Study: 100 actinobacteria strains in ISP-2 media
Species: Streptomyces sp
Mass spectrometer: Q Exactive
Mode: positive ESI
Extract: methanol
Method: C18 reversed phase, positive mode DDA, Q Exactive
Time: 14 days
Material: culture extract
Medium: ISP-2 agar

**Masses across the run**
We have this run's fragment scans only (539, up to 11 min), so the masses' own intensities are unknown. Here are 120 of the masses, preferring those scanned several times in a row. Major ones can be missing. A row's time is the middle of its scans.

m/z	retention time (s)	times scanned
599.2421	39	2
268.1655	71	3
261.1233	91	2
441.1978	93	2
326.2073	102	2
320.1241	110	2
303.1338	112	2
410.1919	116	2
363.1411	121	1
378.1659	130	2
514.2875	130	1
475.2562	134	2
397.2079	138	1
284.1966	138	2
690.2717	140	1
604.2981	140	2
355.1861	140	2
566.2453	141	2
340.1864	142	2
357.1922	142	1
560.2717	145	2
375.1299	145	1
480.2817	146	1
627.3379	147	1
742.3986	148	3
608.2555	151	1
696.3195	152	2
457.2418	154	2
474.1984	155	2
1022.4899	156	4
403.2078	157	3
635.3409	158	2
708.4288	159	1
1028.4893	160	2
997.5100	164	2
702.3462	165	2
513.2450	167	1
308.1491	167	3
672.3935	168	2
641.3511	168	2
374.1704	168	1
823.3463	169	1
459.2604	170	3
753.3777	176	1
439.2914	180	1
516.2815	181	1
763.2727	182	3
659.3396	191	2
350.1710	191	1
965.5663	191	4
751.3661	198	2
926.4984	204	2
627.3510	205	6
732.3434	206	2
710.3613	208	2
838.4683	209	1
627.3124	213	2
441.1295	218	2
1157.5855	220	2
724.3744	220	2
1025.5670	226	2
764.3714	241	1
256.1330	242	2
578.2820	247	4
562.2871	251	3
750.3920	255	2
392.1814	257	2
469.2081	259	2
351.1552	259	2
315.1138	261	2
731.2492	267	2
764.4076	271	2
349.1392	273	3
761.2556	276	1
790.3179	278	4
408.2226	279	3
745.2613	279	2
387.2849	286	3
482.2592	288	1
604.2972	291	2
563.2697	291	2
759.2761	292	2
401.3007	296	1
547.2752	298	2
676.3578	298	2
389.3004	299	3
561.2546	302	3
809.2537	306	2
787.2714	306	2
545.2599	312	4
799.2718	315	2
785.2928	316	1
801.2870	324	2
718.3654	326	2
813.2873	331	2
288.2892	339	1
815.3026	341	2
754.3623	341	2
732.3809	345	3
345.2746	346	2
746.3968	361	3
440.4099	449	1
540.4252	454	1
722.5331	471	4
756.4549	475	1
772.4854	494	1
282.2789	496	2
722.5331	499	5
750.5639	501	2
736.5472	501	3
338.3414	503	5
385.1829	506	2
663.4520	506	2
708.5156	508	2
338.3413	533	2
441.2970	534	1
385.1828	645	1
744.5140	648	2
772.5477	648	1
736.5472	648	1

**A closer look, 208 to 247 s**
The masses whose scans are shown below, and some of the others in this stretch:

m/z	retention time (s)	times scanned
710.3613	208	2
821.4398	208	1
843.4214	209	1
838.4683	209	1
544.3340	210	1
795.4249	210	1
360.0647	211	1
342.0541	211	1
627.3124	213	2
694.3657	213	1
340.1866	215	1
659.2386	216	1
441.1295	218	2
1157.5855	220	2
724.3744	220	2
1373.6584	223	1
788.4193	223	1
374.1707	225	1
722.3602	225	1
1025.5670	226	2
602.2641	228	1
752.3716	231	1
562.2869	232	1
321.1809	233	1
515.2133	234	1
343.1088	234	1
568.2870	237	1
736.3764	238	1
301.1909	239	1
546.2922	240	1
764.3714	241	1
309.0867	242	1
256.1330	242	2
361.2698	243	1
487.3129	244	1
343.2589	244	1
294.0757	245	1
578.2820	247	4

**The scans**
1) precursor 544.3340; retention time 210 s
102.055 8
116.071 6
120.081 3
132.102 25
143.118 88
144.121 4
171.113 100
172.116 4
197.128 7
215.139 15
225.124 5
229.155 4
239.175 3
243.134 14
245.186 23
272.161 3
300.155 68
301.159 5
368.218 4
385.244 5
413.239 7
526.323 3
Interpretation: Likely formula C25H45N5O8 ([M+H]+, ion C25H46N5O8+).
Peak formulas, by exact mass: 413.239 C19H33N4O6+ | 385.244 C18H33N4O5+ | 300.155 C13H22N3O5+ | 245.186 C12H25N2O3+ | 243.134 C11H19N2O4+ | 225.124 C11H17N2O3+ | 215.139 C10H19N2O3+ | 197.128 C10H17N2O2+ | 171.113 C8H15N2O2+ | 143.118 C7H15N2O+ | 132.102 C6H14NO2+ | 116.071 C5H10NO2+ | 102.055 C4H8NO2+

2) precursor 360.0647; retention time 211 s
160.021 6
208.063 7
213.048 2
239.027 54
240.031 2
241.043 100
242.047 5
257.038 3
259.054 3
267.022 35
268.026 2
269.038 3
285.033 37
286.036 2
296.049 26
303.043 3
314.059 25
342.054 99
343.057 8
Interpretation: [M+H]+ of C16H13N3O5S, probably Indolokine A8, O=C(O)CNC(=O)C1=NC(C(=O)O)=C(c2c[nH]c3ccccc23)SC1.
Peak formulas, by exact mass: 342.054 C16H12N3O4S+ | 314.059 C15H12N3O3S+ | 296.049 C15H10N3O2S+ | 285.033 C14H9N2O3S+ from *C(=O)C1=NC(C(=O)O)=C(c2c[nH]c3ccccc23)SC1 | 241.043 C13H9N2OS+ | 239.027 C13H7N2OS+ | 160.021 C9H6NS+
Structure candidates for C16H13N3O5S [M+H]+, most likely first: Indolokine A8, O=C(O)CNC(=O)C1=NC(C(=O)O)=C(c2c[nH]c3ccccc23)SC1, p=74% | none of these, p=26%

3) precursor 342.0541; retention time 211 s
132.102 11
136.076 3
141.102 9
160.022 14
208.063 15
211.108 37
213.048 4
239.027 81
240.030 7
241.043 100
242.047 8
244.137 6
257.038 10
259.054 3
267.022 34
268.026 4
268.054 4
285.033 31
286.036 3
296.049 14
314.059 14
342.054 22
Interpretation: Appears at about the same time as scan 2, and the two masses fit one molecule, C16H13N3O5S, as [M+H]+ there and [M+H-H2O]+ here. That would make the ion C16H12N3O4S+.
Peak formulas, by exact mass: 342.054 precursor | 314.059 C15H12N3O3S+ | 296.049 C15H10N3O2S+ | 285.033 C14H9N2O3S+ | 257.038 C13H9N2O2S+ | 241.043 C13H9N2OS+ | 239.027 C13H7N2OS+ | 208.063 C13H8N2O+• | 160.022 C9H6NS+

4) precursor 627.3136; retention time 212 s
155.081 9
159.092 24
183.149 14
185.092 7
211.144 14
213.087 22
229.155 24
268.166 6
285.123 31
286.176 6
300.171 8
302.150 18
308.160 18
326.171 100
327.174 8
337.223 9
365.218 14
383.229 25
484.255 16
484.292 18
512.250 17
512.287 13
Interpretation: Likely formula C31H42N6O8 ([M+H]+, ion C31H43N6O8+).
Peak formulas, by exact mass: 512.287 C27H38N5O5+ | 512.250 C26H34N5O6+ | 484.255 C25H34N5O5+ | 383.229 C18H31N4O5+ | 326.171 C15H24N3O5+ | 308.160 C15H22N3O4+ | 302.150 C16H20N3O3+ | 300.171 C17H22N3O2+ | 286.176 C13H24N3O4+ | 285.123 C16H17N2O3+ | 268.166 C13H22N3O3+ | 229.155 C11H21N2O3+ | 213.087 C9H13N2O4+ | 211.144 C11H19N2O2+ | 185.092 C8H13N2O3+ | 183.149 C10H19N2O+ | 159.092 C10H11N2+ | 155.081 C7H11N2O2+

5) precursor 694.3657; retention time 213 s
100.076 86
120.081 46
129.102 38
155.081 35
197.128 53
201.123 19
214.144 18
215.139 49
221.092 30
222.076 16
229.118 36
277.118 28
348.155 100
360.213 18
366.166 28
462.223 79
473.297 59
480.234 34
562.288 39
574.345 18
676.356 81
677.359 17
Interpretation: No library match. Ranked ion formulas (unconfirmed): C36H53N3NaO9+ 0.09. Precursor loses H2O to 676.356. Small ions: 120.081 C8H10N+. Commonly read as 120.081 (phenylalanine immonium), though other structures fit.

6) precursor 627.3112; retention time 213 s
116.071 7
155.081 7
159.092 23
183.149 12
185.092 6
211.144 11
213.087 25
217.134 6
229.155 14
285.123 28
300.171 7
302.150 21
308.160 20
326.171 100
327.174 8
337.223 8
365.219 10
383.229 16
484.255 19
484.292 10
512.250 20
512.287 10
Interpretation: Likely formula C31H42N6O8 ([M+H]+, ion C31H43N6O8+). Likely class: Polypeptides.
Peak formulas, by exact mass: 512.287 C27H38N5O5+ | 512.250 C26H34N5O6+ | 484.255 C25H34N5O5+ | 383.229 C18H31N4O5+ | 326.171 C15H24N3O5+ | 308.160 C15H22N3O4+ | 302.150 C16H20N3O3+ | 300.171 C17H22N3O2+ | 285.123 C16H17N2O3+ | 229.155 C11H21N2O3+ | 217.134 C13H17N2O+ | 213.087 C9H13N2O4+ | 211.144 C11H19N2O2+ | 185.092 C8H13N2O3+ | 183.149 C10H19N2O+ | 159.092 C10H11N2+ | 155.081 C7H11N2O2+ | 116.071 C5H10NO2+

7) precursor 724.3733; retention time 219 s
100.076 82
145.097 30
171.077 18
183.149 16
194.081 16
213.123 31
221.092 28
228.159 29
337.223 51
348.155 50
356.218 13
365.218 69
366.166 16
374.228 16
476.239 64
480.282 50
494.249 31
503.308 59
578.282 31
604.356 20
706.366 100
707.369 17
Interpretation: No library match. Ranked ion formulas (unconfirmed): C46H50N3O5+ 0.58. The first would be C46H49N3O5 as [M+H]+. Assuming C46H50N3O5+: fragment formulas: 706.366 C46H48N3O4+, 503.308 C35H39N2O+, 494.249 C36H32NO+, 476.239 C36H30N+, 356.218 C17H30N3O5+, 348.155 C17H22N3O5+, 228.159 C12H22NO3+, 221.092 C11H13N2O3+, 213.123 C10H17N2O3+, 194.081 C10H12NO3+, 183.149 C10H19N2O+, 171.077 C7H11N2O3+, 145.097 C6H13N2O2+, 100.076 C5H10NO+.

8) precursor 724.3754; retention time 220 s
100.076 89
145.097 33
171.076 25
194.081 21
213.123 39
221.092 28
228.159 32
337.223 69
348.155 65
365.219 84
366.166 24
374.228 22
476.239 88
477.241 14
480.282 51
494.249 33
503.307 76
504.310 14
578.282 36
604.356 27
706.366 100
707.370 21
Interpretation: C43H51FN3O6+ fits the precursor's mass; [M+H]+ of C43H50FN3O6. Structure not assigned.
Peak formulas, by exact mass: 706.366 C43H49FN3O5+ | 578.282 C36H37FN3O3+ | 494.249 C33H33FNO2+ | 480.282 C32H35FN3+ | 476.239 C33H31FNO+ | 365.219 C20H31NO5+• | 337.223 C19H31NO4+• | 228.159 C12H22NO3+ | 213.123 C10H17N2O3+ | 171.076 C7H11N2O3+ | 145.097 C6H13N2O2+ | 100.076 C5H10NO+

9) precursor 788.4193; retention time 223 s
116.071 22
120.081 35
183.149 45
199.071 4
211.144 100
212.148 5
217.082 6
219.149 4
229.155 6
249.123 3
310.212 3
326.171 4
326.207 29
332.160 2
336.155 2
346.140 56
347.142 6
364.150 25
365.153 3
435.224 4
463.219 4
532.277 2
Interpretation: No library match. No confident formula. Small ions: 120.081 C8H10N+, 116.071 C5H10NO2+. Commonly read as 120.081 (phenylalanine immonium), though other structures fit.

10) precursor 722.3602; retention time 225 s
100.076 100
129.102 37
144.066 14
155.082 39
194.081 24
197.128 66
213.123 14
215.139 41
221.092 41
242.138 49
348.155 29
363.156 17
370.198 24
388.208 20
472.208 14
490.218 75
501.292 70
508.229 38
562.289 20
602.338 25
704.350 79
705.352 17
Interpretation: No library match. No confident formula. Precursor loses H2O to 704.350. Small ions: 155.082 C7H11N2O2+, 144.066 C6H10NO3+.

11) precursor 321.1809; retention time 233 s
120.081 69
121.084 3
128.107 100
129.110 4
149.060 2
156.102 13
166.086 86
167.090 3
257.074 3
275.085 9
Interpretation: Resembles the [M+H]+ spectrum of Valylphenylalanine (CC(C)C(N)C(=O)NC(Cc1ccccc1)C(=O)O, m/z 265.1547); the precursor differs by +C3H4O. So [M+H]+ of C17H24N2O4. The formula is firmer than the structure.
Peak formulas, by exact mass: 166.086 C9H12NO2+ | 149.060 C9H9O2+ | 128.107 C7H14NO+ | 120.081 C8H10N+

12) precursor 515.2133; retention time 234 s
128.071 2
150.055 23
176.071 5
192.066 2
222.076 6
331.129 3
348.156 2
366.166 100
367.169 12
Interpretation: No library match. Ranked ion formulas (unconfirmed): C25H31N4O8+ 0.14.

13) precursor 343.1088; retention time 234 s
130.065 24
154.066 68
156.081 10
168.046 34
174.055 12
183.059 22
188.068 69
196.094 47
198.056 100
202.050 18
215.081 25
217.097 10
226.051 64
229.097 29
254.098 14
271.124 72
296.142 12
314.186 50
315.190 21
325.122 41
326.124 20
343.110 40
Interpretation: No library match. No confident formula. Small ions: 156.081 C11H10N+, 130.065 C9H8N+. Commonly read as 130.065 (indole methylene), though other structures fit.

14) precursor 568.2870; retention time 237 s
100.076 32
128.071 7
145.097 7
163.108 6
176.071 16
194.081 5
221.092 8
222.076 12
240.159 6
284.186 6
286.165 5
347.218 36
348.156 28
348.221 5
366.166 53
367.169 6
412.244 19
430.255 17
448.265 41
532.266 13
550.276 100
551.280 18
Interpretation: Tentative composition C30H43NNaO8+. Another ion of the same compound would help confirm this.
Peak formulas, by exact mass: 550.276 C30H41NNaO7+ | 448.265 C23H39NNaO6+ | 430.255 C23H37NNaO5+ | 412.244 C23H35NNaO4+ | 366.166 C20H25NNaO4+ | 348.156 C20H23NNaO3+ | 347.218 C19H32NaO4+ | 286.165 C14H24NO5+ | 284.186 C15H26NO4+ | 240.159 C13H22NO3+ | 222.076 C11H12NO4+ | 194.081 C10H12NO3+ | 176.071 C10H10NO2+ | 128.071 C6H10NO2+ | 100.076 C5H10NO+

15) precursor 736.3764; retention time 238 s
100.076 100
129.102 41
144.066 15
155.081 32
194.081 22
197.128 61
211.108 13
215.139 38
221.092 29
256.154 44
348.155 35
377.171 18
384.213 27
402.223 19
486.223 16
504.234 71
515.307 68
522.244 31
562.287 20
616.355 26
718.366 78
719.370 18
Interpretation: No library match. No confident formula. Precursor loses H2O to 718.366. Small ions: 144.066 C6H10NO3+.

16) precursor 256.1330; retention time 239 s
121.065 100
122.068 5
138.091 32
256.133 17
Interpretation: Ion formula C16H18NO2+; adduct and structure open.
Peak formulas, by exact mass: 256.133 precursor | 138.091 C8H12NO+ | 121.065 C8H9O+

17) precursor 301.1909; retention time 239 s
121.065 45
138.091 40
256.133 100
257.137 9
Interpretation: Likely formula C18H24N2O2 ([M+H]+, ion C18H25N2O2+).
Peak formulas, by exact mass: 256.133 C16H18NO2+ | 138.091 C8H12NO+ | 121.065 C8H9O+
Structure candidates for C18H24N2O2 [M+H]+, most likely first: COc1ccc(CCc2nc(C)cc(CN(C)C)c2O)cc1, p=46% | none of these, p=54%

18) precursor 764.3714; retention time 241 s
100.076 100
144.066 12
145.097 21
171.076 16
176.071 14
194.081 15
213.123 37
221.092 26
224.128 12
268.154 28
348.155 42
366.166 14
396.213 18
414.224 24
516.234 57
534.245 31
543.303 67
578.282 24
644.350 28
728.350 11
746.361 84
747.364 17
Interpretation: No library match. No confident formula. Precursor loses H2O to 746.361, 2 H2O to 728.350. Small ions: 171.076 C7H11N2O3+, 145.097 C6H13N2O2+, 144.066 C6H10NO3+.

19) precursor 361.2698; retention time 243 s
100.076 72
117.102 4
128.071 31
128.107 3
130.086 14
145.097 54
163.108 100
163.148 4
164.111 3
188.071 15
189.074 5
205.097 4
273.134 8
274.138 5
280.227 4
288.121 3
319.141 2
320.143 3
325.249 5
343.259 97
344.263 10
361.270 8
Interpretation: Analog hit: 3-hydroxylauroyl lysine | CCCCCCCCCC(O)CC(=O)NC(CCCCN)C(=O)O | [M+H]+ | delta +15.9949 | +O. So [M+H]+ of C18H36N2O5. The formula is firmer than the structure.
Peak formulas, by exact mass: 361.270 precursor | 343.259 C18H35N2O4+ | 325.249 C18H33N2O3+ | 280.227 C17H30NO2+ | 163.148 C12H19+ | 163.108 C6H15N2O3+ | 145.097 C6H13N2O2+ | 130.086 C6H12NO2+ | 128.071 C6H10NO2+ | 117.102 C5H13N2O+ | 100.076 C5H10NO+

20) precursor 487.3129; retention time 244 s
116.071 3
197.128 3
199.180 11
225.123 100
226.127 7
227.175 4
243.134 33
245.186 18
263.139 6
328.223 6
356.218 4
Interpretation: Likely formula C23H42N4O7 ([M+H]+, ion C23H43N4O7+).
Peak formulas, by exact mass: 328.223 C16H30N3O4+ | 263.139 C14H19N2O3+ | 245.186 C12H25N2O3+ | 243.134 C11H19N2O4+ | 225.123 C11H17N2O3+ | 199.180 C11H23N2O+

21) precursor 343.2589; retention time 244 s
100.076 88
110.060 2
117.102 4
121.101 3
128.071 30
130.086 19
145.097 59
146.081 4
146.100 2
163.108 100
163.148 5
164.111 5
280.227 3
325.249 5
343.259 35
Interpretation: Elutes with scan 19, and together they fit one molecule, C18H36N2O5, as [M+H]+ there and [M+H-H2O]+ here. So this ion is probably C18H35N2O4+.
Peak formulas, by exact mass: 343.259 precursor | 325.249 C18H33N2O3+ | 280.227 C17H30NO2+ | 163.148 C12H19+ | 163.108 C6H15N2O3+ | 146.081 C6H12NO3+ | 145.097 C6H13N2O2+ | 130.086 C6H12NO2+ | 128.071 C6H10NO2+ | 121.101 C9H13+ | 117.102 C5H13N2O+ | 100.076 C5H10NO+

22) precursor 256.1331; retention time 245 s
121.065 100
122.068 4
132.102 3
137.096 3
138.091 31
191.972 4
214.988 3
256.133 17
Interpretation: Likely formula C16H17NO2 ([M+H]+, ion C16H18NO2+).
Peak formulas, by exact mass: 256.133 precursor | 138.091 C8H12NO+ | 121.065 C8H9O+
Structure candidates for C16H17NO2 [M+H]+, most likely first: N-[2-(4-hydroxyphenyl)ethyl]-2-phenylacetamide, O=C(Cc1ccccc1)NCCc1ccc(O)cc1, p=40% | none of these, p=60%

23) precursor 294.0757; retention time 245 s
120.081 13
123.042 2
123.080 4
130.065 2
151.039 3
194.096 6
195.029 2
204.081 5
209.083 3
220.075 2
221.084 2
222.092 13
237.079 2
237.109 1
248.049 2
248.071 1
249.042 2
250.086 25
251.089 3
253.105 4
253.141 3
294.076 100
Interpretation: Tentative composition C17H12NO4+.
Peak formulas, by exact mass: 294.076 precursor | 250.086 C16H12NO2+ | 248.071 C16H10NO2+ | 222.092 C15H12NO+ | 220.075 C15H10NO+ | 209.083 C14H11NO+• | 204.081 C15H10N+ | 194.096 C14H12N+ | 151.039 C8H7O3+ | 130.065 C9H8N+

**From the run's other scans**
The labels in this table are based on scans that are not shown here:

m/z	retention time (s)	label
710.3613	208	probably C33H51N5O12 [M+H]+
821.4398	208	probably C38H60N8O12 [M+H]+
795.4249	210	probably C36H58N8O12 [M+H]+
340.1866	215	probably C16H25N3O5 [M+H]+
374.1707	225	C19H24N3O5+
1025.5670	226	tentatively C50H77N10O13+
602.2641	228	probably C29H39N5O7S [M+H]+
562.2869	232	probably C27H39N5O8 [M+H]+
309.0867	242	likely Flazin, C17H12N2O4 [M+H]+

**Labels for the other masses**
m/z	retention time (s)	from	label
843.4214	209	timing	probably [M+Na]+ of the molecule that gives 821.4398 (C38H60N8O12)
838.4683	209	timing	probably [M+NH4]+ of the molecule that gives 821.4398 (C38H60N8O12)
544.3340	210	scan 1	probably C25H45N5O8 [M+H]+
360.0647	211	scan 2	likely Indolokine A8, C16H13N3O5S [M+H]+
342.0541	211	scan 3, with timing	probably [M+H-H2O]+ of the molecule that gives 360.0647 (likely Indolokine A8)
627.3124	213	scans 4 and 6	probably C31H42N6O8 [M+H]+
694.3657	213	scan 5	unlabelled
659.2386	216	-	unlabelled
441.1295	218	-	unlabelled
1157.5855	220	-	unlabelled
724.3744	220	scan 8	probably C43H50FN3O6 [M+H]+
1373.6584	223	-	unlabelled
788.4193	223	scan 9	unlabelled
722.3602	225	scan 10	unlabelled
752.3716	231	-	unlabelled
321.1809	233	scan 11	probably C17H24N2O4 [M+H]+
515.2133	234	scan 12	unlabelled
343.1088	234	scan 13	unlabelled
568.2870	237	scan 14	tentatively C30H43NNaO8+
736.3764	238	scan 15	unlabelled
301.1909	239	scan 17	probably C18H24N2O2 [M+H]+
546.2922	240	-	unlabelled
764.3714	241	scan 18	unlabelled
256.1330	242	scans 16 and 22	probably C16H17NO2 [M+H]+
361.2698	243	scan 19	probably C18H36N2O5 [M+H]+
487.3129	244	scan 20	probably C23H42N4O7 [M+H]+
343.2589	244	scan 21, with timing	probably [M+H-H2O]+ of the molecule that gives 361.2698 (C18H36N2O5)
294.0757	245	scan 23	tentatively C17H12NO4+
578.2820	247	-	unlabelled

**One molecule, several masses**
- At 208 s, 3 masses probably come from one molecule, C38H60N8O12: 821.4398 [M+H]+, 843.4214 [M+Na]+ and 838.4683 [M+NH4]+.
- At 211 s, 2 masses probably come from one molecule, likely Indolokine A8 (C16H13N3O5S): 360.0647 [M+H]+ and 342.0541 [M+H-H2O]+.
- At 243 s, 2 masses probably come from one molecule, C18H36N2O5: 361.2698 [M+H]+ and 343.2589 [M+H-H2O]+.